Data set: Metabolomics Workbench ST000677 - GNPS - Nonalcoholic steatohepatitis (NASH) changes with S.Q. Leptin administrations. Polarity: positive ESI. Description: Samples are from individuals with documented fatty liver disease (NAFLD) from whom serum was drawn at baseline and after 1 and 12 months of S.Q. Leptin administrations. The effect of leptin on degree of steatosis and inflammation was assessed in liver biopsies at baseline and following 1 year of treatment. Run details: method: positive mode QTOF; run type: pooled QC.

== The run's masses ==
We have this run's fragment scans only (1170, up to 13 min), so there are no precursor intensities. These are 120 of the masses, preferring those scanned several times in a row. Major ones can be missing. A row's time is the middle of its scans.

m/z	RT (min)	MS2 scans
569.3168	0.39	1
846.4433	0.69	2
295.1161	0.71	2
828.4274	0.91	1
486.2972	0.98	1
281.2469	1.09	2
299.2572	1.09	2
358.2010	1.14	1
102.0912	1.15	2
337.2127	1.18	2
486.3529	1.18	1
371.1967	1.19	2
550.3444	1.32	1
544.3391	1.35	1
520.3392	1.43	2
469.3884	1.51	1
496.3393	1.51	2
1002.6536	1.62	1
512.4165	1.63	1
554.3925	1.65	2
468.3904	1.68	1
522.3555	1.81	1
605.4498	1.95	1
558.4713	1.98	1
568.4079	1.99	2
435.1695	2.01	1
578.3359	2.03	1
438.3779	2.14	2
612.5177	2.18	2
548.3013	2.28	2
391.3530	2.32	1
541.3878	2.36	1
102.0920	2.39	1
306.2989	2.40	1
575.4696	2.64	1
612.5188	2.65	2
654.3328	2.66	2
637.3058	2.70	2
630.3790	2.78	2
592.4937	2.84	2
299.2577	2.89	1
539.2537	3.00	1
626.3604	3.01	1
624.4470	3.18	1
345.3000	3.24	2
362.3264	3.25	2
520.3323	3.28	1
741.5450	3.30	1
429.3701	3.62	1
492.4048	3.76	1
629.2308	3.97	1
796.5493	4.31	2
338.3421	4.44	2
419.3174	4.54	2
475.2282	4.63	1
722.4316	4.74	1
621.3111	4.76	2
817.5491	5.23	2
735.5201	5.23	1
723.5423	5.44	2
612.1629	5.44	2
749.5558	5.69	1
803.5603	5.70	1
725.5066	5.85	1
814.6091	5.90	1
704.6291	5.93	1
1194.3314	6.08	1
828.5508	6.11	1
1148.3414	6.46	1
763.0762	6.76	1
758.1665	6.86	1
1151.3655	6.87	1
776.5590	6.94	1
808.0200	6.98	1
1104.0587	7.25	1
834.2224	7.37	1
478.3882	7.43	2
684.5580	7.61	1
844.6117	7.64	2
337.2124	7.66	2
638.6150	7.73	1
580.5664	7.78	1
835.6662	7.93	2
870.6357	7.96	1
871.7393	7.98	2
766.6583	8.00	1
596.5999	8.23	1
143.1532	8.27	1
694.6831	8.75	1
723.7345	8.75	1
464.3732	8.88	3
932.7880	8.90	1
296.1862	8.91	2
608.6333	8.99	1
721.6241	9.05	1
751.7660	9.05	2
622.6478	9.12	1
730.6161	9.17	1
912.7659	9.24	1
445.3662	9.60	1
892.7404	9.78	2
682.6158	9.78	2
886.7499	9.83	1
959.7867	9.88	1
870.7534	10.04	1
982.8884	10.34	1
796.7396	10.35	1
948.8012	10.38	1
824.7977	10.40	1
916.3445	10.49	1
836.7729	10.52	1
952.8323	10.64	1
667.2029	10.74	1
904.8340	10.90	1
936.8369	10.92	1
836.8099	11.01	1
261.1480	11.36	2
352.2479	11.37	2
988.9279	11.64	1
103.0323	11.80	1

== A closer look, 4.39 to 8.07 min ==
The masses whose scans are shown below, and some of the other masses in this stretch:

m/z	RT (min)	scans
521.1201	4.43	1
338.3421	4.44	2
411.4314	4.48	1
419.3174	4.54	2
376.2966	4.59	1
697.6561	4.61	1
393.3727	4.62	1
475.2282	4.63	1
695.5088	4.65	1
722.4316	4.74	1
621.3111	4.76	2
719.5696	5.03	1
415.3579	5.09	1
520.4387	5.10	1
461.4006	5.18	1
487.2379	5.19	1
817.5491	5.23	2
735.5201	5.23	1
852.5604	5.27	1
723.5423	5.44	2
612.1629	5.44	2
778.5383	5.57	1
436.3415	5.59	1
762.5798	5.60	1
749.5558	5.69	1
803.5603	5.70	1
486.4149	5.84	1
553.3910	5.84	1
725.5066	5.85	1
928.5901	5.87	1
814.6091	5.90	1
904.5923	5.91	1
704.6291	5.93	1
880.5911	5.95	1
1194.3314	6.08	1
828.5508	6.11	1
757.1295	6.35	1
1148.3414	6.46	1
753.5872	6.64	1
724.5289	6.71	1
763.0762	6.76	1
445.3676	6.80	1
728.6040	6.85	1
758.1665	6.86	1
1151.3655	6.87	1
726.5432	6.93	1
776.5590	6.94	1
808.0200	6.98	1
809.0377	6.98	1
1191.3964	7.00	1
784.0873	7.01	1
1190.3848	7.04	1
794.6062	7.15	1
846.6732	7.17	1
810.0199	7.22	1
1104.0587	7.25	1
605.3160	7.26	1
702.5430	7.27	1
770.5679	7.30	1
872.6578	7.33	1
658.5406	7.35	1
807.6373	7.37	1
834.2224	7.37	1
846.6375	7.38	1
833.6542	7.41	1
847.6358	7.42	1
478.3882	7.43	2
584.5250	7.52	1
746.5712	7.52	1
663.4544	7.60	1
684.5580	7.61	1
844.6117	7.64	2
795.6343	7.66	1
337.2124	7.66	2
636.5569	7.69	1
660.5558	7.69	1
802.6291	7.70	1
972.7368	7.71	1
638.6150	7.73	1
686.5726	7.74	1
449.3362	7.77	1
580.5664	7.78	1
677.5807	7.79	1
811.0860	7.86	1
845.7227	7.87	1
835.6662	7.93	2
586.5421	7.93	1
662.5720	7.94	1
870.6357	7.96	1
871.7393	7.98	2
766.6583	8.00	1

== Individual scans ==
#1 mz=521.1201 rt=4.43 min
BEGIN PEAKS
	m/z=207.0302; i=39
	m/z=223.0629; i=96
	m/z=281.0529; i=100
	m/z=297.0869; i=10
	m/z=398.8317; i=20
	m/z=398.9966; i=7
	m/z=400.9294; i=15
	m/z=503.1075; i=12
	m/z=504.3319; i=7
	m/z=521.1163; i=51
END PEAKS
Likely siloxane background ion.

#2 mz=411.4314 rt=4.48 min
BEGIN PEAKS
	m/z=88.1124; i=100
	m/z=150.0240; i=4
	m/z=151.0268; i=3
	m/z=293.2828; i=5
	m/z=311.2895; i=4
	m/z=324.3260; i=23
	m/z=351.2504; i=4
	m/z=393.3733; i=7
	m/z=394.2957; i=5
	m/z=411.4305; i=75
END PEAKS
C26H55N2O+; most likely C26H55N2O as [M]+. No structure assigned. Likely class: Fatty Acyls.
Peak assignments: m/z 88.1124 C5H14N+ | m/z 324.3260 C21H42NO+ (C5H13N lost) | m/z 411.4305 C26H55N2O+ precursor
Candidates for C26H55N2O [M]+, with the chance of each: dimethyl-[3-(octadecanoylamino)propyl]-propylazanium, CCCCCCCCCCCCCCCCCC(=O)NCCC[N+](C)(C)CCC (36%) | diethyl-methyl-[3-(octadecanoylamino)propyl]azanium, CCCCCCCCCCCCCCCCCC(=O)NCCC[N+](C)(CC)CC (16%) | CCCCCCCCCCCCCCCCCC(=O)NC(CC)[N+](C)(C)CCC (in silico) (4%) | other (44%)

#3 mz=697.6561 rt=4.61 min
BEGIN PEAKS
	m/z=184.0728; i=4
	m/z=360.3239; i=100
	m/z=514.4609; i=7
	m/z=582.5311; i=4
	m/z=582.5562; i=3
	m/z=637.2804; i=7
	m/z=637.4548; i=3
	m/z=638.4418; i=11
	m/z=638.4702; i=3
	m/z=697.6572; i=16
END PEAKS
Tentative composition C44H86N2NaO2+.
Peak assignments: m/z 514.4609 C32H61NNaO2+ | m/z 697.6572 C44H86N2NaO2+ precursor

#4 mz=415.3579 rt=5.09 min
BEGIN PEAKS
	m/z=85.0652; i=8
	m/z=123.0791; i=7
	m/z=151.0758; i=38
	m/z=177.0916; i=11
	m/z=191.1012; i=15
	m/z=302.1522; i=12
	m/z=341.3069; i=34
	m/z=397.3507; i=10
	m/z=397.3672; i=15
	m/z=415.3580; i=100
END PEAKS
Tentative composition C28H47O2+.

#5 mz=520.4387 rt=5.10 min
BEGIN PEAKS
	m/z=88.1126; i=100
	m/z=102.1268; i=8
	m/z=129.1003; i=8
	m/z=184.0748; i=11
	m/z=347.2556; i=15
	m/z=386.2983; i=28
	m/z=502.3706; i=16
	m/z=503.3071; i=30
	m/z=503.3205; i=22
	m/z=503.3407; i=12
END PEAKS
By mass alone: 102.1268 C6H16N+, 88.1126 C5H14N+. No formula scored well. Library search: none.

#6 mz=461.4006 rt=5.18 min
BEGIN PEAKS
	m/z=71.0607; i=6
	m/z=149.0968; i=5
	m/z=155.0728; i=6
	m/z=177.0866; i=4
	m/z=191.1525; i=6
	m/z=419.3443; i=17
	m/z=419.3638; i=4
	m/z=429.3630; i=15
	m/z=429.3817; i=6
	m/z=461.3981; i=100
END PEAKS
Composition C30H53O3+; not identified further. This scan alone may not settle the call.

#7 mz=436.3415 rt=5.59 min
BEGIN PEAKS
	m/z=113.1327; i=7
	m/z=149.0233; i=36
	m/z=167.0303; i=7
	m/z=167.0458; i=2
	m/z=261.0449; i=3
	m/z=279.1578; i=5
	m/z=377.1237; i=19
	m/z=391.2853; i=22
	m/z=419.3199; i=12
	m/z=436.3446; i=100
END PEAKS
C26H46NO4+; most likely C26H42O4 as [M+NH4]+. No structure assigned. This scan alone may not settle the call.
Peak assignments: m/z 113.1327 C8H17+ | m/z 149.0233 C8H5O3+ | m/z 279.1578 C16H23O4+ | m/z 391.2853 C24H39O4+ (C2H7N lost) | m/z 436.3446 C26H46NO4+ precursor

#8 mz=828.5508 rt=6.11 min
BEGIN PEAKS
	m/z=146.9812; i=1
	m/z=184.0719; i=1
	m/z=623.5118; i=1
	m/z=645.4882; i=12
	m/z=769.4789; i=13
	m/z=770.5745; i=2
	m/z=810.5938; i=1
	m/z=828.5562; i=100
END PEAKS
C46H80NNaO8P+; most likely C46H80NO8P as [M+Na]+. No structure assigned.
Peak assignments: m/z 146.9812 C2H5NaO4P+ | m/z 623.5118 C36H73NaO4P+ | m/z 769.4789 C43H71NaO8P+ (C3H9N lost) | m/z 828.5562 C46H80NNaO8P+ precursor

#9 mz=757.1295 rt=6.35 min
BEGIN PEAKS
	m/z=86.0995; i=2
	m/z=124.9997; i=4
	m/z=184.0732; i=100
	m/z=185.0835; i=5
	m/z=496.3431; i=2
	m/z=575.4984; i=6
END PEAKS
Formula candidates: C21H34N4O24P+ 0.14. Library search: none.

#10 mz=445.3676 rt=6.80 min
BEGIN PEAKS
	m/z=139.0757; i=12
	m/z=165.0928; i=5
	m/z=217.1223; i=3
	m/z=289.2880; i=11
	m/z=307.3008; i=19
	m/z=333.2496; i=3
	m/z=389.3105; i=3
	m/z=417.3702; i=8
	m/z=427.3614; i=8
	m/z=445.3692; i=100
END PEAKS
Tentative composition C29H49O3+. This scan alone may not settle the call.
Peak assignments: m/z 139.0757 C8H11O2+ | m/z 217.1223 C14H17O2+ | m/z 289.2880 C21H37+ | m/z 307.3008 C21H39O+ | m/z 417.3702 C28H49O2+ (CO lost) | m/z 445.3692 C29H49O3+ precursor
Candidates for C29H48O3 [M+H]+, with the chance of each: CC(=O)Oc1cc(C)c2c(c1)CCC(C)(CCCC(C)CCCC(C)CCCC(C)C)O2 (12%) | CC(=CCC1=C(C)C(=O)C2(C)OC2(C)C1=O)CCCC(C)CCCC(C)CCCC(C)C (4%) | other (84%)

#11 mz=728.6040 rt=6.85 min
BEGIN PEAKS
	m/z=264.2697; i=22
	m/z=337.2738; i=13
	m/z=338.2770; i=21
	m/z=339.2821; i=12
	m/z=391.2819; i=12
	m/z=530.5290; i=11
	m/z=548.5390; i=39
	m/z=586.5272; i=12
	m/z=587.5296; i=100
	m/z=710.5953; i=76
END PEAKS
Tentative composition C42H82NO8+.
Peak assignments: m/z 264.2697 C18H34N+ | m/z 337.2738 C21H37O3+ | m/z 391.2819 C24H39O4+ | m/z 530.5290 C36H68NO+ | m/z 548.5390 C36H70NO2+ | m/z 710.5953 C42H80NO7+ (H2O lost)

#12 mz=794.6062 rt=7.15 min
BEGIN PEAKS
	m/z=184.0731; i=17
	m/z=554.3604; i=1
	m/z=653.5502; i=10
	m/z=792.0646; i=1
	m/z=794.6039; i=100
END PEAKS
C46H85NO7P+; most likely C46H84NO7P as [M+H]+. No structure assigned. Likely class: Glycerophospholipids.
Peak assignments: m/z 184.0731 C5H15NO4P+ | m/z 794.6039 C46H85NO7P+ precursor

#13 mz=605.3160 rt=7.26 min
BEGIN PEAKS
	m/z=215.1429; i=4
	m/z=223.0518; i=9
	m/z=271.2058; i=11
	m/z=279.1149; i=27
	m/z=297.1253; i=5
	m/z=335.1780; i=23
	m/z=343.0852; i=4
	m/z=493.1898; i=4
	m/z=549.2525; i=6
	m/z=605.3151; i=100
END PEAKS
Level 3: C33H50O6P2 | [M+H]+ | Bis (2,4-di-tert-butylphenyl) pentaerythritol diphosphite or isomer | CC(C)(C)c1ccc(OP2OCC3(CO2)COP(Oc2ccc(C(C)(C)C)cc2C(C)(C)C)OC3)c(C(C)(C)C)c1.
Peak assignments: m/z 215.1429 C15H19O+ | m/z 223.0518 C11H12O3P+ | m/z 271.2058 C19H27O+ | m/z 279.1149 C15H20O3P+ | m/z 335.1780 C19H28O3P+ | m/z 605.3151 C33H51O6P2+ precursor

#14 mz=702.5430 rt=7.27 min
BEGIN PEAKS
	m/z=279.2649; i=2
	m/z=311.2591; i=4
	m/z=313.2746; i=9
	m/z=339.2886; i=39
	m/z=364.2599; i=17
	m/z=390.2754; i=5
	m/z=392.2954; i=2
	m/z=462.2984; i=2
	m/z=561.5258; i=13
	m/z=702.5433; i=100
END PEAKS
C39H77NO7P+; most likely C39H76NO7P as [M+H]+. No structure assigned. Likely class: Glycerophospholipids.
Peak assignments: m/z 311.2591 C19H35O3+ | m/z 313.2746 C19H37O3+ | m/z 339.2886 C21H39O3+ | m/z 364.2599 C18H39NO4P+ | m/z 390.2754 C20H41NO4P+ | m/z 462.2984 C23H45NO6P+ | m/z 561.5258 C37H69O3+ | m/z 702.5433 C39H77NO7P+ precursor

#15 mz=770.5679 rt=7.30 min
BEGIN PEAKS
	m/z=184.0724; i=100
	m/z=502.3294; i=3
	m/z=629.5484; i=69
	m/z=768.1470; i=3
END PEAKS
Tentative composition C43H81NO8P+. Likely class: Glycerophospholipids.
Peak assignments: m/z 184.0724 C5H15NO4P+ | m/z 629.5484 C41H73O4+

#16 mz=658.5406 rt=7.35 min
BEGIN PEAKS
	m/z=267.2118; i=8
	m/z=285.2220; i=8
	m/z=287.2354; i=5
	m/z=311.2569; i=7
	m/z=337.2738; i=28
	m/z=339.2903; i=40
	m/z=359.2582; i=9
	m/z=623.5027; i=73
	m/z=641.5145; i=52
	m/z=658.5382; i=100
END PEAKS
diacylglycerol; DG 38:6; C41H68O5; [M+NH4]+. Sum composition; the individual chains are not resolved.
Peak assignments: m/z 267.2118 C20H27+ | m/z 285.2220 C20H29O+ | m/z 287.2354 C20H31O+ | m/z 311.2569 C19H35O3+ | m/z 337.2738 C21H37O3+ | m/z 339.2903 C21H39O3+ | m/z 359.2582 C23H35O3+ | m/z 623.5027 C41H67O4+ (H2O + NH3 lost) | m/z 641.5145 C41H69O5+ (NH3 lost) | m/z 658.5382 C41H72NO5+ precursor

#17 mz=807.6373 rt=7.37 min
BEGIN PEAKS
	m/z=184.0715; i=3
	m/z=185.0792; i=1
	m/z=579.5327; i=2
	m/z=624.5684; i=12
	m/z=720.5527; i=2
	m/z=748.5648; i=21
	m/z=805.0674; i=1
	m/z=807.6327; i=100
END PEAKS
[M+Na]+ of SM 40:2;O2, C45H89N2O6P.
Peak assignments: m/z 748.5648 C42H80NNaO6P+ (C3H9N lost) | m/z 807.6327 C45H89N2NaO6P+ precursor

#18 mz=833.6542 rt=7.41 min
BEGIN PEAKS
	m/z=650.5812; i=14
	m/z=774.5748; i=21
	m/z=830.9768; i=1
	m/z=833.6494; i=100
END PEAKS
[M+Na]+ of SM 42:3;O2, C47H91N2O6P.
Peak assignments: m/z 774.5748 C44H82NNaO6P+ (C3H9N lost) | m/z 833.6494 C47H91N2NaO6P+ precursor

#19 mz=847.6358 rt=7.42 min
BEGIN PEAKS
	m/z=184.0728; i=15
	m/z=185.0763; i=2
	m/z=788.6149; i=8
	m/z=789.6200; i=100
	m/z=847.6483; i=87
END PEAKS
Tentative composition C50H89NO7P+. What was isolated is the M+1 isotope of that ion.

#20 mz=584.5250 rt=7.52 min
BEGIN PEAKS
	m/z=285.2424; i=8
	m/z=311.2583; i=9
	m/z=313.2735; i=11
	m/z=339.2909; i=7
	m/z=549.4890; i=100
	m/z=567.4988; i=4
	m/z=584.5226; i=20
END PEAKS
C35H70NO5+; most likely C35H66O5 as [M+NH4]+. No structure assigned.
Peak assignments: m/z 285.2424 C17H33O3+ | m/z 311.2583 C19H35O3+ | m/z 313.2735 C19H37O3+ | m/z 339.2909 C21H39O3+ | m/z 549.4890 C35H65O4+ (H2O + NH3 lost) | m/z 567.4988 C35H67O5+ (NH3 lost) | m/z 584.5226 C35H70NO5+ precursor

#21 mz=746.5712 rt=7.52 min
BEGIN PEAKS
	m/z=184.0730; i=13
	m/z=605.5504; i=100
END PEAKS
Composition C41H81NO8P+; not identified further. Likely class: Glycerophospholipids.
Peak assignments: m/z 184.0730 C5H15NO4P+ | m/z 605.5504 C39H73O4+

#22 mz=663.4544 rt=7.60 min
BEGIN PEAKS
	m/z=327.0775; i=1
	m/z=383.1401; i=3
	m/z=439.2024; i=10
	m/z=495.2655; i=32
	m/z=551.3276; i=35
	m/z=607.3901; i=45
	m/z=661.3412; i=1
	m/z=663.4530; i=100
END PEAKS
Putatively Tris(2,4-di-tert-butylphenyl)phosphate (C42H63O4P, [M+H]+): CC(C)(C)c1ccc(OP(=O)(Oc2ccc(C(C)(C)C)cc2C(C)(C)C)Oc2ccc(C(C)(C)C)cc2C(C)(C)C)c(C(C)(C)C)c1. Belongs to Organic phosphoric acids and derivatives.
Peak assignments: m/z 383.1401 C22H24O4P+ | m/z 439.2024 C26H32O4P+ | m/z 495.2655 C30H40O4P+ | m/z 551.3276 C34H48O4P+ | m/z 607.3901 C38H56O4P+ (C4H8 lost) | m/z 663.4530 C42H64O4P+ precursor

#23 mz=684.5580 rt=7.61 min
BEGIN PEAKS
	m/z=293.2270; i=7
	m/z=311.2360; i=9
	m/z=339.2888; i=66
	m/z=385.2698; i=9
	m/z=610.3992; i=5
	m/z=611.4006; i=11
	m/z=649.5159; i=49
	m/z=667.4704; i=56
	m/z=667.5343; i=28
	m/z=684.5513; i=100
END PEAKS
C43H74NO5+; most likely C43H70O5 as [M+NH4]+. No structure assigned. Likely class: Glycerolipids.
Peak assignments: m/z 293.2270 C22H29+ | m/z 311.2360 C22H31O+ | m/z 339.2888 C21H39O3+ | m/z 649.5159 C43H69O4+ (H2O + NH3 lost) | m/z 684.5513 C43H74NO5+ precursor

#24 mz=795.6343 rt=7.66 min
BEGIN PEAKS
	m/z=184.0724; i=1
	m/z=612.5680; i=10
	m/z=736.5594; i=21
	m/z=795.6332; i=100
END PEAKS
C44H89N2NaO6P+; most likely C44H89N2O6P as [M+Na]+. No structure assigned. Likely class: Sphingolipids.
Peak assignments: m/z 736.5594 C41H80NNaO6P+ (C3H9N lost) | m/z 795.6332 C44H89N2NaO6P+ precursor

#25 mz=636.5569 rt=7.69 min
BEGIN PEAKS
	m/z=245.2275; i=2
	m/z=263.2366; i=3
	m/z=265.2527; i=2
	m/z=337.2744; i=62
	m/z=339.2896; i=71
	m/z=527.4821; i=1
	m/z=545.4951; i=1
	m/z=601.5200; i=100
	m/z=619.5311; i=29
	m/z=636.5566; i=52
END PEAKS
The fragments point to diacylglycerol: DG 18:1_18:2, C39H70O5, [M+NH4]+.
Peak assignments: m/z 337.2744 C21H37O3+ | m/z 339.2896 C21H39O3+ | m/z 601.5200 C39H69O4+ (H2O + NH3 lost) | m/z 619.5311 C39H71O5+ (NH3 lost) | m/z 636.5566 C39H74NO5+ precursor

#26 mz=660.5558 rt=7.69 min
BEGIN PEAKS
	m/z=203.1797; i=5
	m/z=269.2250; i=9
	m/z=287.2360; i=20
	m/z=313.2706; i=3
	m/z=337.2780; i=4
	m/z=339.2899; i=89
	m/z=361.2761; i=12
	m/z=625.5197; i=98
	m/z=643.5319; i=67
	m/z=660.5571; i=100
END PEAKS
The fragments point to diacylglycerol: DG 18:1_20:4, C41H70O5, [M+NH4]+.
Peak assignments: m/z 203.1797 C15H23+ | m/z 269.2250 C20H29+ | m/z 287.2360 C20H31O+ | m/z 339.2899 C21H39O3+ | m/z 361.2761 C26H35N+• | m/z 625.5197 C41H69O4+ (H2O + NH3 lost) | m/z 643.5319 C41H71O5+ (NH3 lost) | m/z 660.5571 C41H74NO5+ precursor

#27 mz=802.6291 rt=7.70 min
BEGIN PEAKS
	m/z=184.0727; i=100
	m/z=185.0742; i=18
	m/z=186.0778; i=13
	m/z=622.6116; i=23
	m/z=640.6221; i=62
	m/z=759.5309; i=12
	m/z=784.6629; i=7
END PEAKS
Lipid: PC 37:1 (C45H88NO8P, [M+H]+).
Peak assignments: m/z 184.0727 C5H15NO4P+ | m/z 622.6116 C40H80NO3+ | m/z 640.6221 C40H82NO4+

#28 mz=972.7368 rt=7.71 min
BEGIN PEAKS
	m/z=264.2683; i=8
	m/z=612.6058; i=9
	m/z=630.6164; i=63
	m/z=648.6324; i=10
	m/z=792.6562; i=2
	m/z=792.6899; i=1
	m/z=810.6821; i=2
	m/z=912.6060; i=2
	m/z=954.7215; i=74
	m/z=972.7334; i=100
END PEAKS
Hex2Cer 18:1;O2/24:1, C54H101NO13, [M+H]+ (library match). Class: dihexosylceramide.
Peak assignments: m/z 264.2683 C18H34N+ | m/z 612.6058 C42H78NO+ | m/z 630.6164 C42H80NO2+ | m/z 792.6562 C44H90NO10+ | m/z 954.7215 C54H100NO12+ (H2O lost) | m/z 972.7334 C54H102NO13+ precursor

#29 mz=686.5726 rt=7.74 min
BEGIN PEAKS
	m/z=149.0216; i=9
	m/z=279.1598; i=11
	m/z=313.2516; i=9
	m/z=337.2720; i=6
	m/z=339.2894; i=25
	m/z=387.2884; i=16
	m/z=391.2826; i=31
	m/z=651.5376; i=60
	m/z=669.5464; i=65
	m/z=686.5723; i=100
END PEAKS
[M+NH4]+ of DG 18:1_22:5, C43H72O5 (rule-based lipid annotation).
Peak assignments: m/z 279.1598 C16H23O4+ | m/z 313.2516 C22H33O+ | m/z 337.2720 C21H37O3+ | m/z 339.2894 C21H39O3+ | m/z 387.2884 C25H39O3+ | m/z 391.2826 C24H39O4+ | m/z 651.5376 C43H71O4+ (H2O + NH3 lost) | m/z 669.5464 C43H73O5+ (NH3 lost) | m/z 686.5723 C43H76NO5+ precursor

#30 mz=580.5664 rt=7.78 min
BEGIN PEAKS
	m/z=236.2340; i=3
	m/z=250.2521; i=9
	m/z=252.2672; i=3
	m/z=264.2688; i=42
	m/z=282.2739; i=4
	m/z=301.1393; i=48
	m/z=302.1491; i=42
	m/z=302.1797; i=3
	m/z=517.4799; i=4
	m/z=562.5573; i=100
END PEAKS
C37H74NO3+; most likely C37H73NO3 as [M+H]+. No structure assigned. Likely class: Sphingolipids.
Peak assignments: m/z 250.2521 C17H32N+ | m/z 264.2688 C18H34N+ | m/z 562.5573 C37H72NO2+ (H2O lost)

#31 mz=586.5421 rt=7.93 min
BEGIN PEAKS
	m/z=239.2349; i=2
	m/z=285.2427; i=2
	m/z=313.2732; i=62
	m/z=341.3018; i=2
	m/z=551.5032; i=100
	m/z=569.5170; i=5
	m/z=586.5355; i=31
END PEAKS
[M+NH4]+ of DG 16:0_16:0, C35H68O5 (rule-based lipid annotation).
Peak assignments: m/z 313.2732 C19H37O3+ | m/z 551.5032 C35H67O4+ (H2O + NH3 lost) | m/z 586.5355 C35H72NO5+ precursor

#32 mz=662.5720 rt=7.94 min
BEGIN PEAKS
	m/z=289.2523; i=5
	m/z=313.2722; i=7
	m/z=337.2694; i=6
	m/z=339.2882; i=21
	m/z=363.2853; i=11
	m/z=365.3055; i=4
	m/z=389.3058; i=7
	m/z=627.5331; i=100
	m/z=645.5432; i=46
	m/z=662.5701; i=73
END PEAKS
C41H76NO5+; most likely C41H72O5 as [M+NH4]+. No structure assigned. Likely class: Glycerolipids.
Peak assignments: m/z 289.2523 C20H33O+ | m/z 313.2722 C19H37O3+ | m/z 339.2882 C21H39O3+ | m/z 389.3058 C25H41O3+ | m/z 627.5331 C41H71O4+ (H2O + NH3 lost) | m/z 645.5432 C41H73O5+ (NH3 lost) | m/z 662.5701 C41H76NO5+ precursor

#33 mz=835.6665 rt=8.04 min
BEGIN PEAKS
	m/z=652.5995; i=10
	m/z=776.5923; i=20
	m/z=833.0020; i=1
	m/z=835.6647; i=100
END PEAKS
Likely the lipid SM 42:2;O2 (C47H93N2O6P, [M+Na]+).
Peak assignments: m/z 776.5923 C44H84NNaO6P+ (C3H9N lost) | m/z 835.6647 C47H93N2NaO6P+ precursor

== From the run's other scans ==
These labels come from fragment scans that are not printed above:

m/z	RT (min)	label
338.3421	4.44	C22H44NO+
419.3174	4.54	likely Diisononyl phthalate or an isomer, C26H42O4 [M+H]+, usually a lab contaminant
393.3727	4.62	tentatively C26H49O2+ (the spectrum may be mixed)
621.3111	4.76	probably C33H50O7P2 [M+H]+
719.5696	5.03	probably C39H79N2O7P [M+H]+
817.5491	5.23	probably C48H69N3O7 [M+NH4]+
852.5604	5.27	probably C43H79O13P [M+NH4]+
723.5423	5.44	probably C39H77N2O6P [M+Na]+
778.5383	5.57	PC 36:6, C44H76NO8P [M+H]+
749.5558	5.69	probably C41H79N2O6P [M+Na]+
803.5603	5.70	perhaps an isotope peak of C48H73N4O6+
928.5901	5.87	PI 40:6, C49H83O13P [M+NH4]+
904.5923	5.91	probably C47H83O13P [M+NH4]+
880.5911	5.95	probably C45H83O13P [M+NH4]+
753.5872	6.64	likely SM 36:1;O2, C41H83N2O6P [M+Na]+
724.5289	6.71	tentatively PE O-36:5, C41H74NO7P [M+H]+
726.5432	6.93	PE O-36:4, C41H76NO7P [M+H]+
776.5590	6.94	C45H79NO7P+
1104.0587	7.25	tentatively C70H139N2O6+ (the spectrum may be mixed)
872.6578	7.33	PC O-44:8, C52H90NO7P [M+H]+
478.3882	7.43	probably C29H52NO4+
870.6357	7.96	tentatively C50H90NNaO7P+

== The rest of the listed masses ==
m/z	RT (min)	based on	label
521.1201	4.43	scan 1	probably a siloxane background ion
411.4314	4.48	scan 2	probably C26H55N2O [M]+
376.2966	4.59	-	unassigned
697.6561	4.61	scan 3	tentatively C44H86N2NaO2+
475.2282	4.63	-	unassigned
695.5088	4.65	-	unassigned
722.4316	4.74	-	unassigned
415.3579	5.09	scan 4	tentatively C28H47O2+
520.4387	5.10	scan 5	unassigned
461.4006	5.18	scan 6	probably C30H53O3+
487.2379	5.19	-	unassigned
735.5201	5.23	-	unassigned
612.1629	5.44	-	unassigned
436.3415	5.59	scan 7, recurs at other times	probably C26H42O4 [M+NH4]+ (perhaps background, or a peak's tail)
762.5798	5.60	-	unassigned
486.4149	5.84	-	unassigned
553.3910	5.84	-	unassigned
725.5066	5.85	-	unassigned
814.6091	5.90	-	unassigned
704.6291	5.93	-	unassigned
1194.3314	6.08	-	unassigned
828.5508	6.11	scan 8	probably C46H80NO8P [M+Na]+
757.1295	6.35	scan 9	unassigned
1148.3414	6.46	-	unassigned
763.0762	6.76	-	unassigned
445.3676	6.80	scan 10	tentatively C29H49O3+
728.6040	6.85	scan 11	tentatively C42H82NO8+
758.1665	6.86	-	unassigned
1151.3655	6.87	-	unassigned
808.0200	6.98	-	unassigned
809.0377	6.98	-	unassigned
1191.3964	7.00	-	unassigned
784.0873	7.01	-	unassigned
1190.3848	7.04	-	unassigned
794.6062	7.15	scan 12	probably C46H84NO7P [M+H]+
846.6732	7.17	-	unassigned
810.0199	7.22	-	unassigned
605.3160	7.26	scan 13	tentatively Bis (2,4-di-tert-butylphenyl) pentaerythritol diphosphite or an isomer, C33H50O6P2 [M+H]+, usually a lab contaminant
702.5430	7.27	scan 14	probably C39H76NO7P [M+H]+
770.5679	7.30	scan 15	tentatively C43H81NO8P+
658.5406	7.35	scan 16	DG 38:6, C41H68O5 [M+NH4]+
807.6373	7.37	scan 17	SM 40:2;O2, C45H89N2O6P [M+Na]+
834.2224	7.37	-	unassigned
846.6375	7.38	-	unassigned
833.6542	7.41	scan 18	SM 42:3;O2, C47H91N2O6P [M+Na]+
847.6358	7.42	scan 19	perhaps an isotope peak of C50H89NO7P+
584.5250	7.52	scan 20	probably C35H66O5 [M+NH4]+
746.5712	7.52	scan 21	C41H81NO8P+
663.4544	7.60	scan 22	putatively Tris(2,4-di-tert-butylphenyl)phosphate, C42H63O4P [M+H]+, usually a lab contaminant
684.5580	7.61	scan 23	probably C43H70O5 [M+NH4]+
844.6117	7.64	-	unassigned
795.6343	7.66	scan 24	probably C44H89N2O6P [M+Na]+
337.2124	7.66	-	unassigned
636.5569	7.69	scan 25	DG 18:1_18:2, C39H70O5 [M+NH4]+
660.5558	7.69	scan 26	DG 18:1_20:4, C41H70O5 [M+NH4]+
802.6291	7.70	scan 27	PC 37:1, C45H88NO8P [M+H]+
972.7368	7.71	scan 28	putatively Hex2Cer 18:1;O2/24:1, C54H101NO13 [M+H]+
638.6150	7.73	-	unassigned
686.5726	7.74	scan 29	DG 18:1_22:5, C43H72O5 [M+NH4]+
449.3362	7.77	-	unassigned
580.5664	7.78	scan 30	probably C37H73NO3 [M+H]+
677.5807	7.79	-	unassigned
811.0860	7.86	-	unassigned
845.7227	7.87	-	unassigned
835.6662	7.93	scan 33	likely SM 42:2;O2, C47H93N2O6P [M+Na]+
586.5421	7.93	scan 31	DG 16:0_16:0, C35H68O5 [M+NH4]+
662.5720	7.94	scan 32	probably C41H72O5 [M+NH4]+
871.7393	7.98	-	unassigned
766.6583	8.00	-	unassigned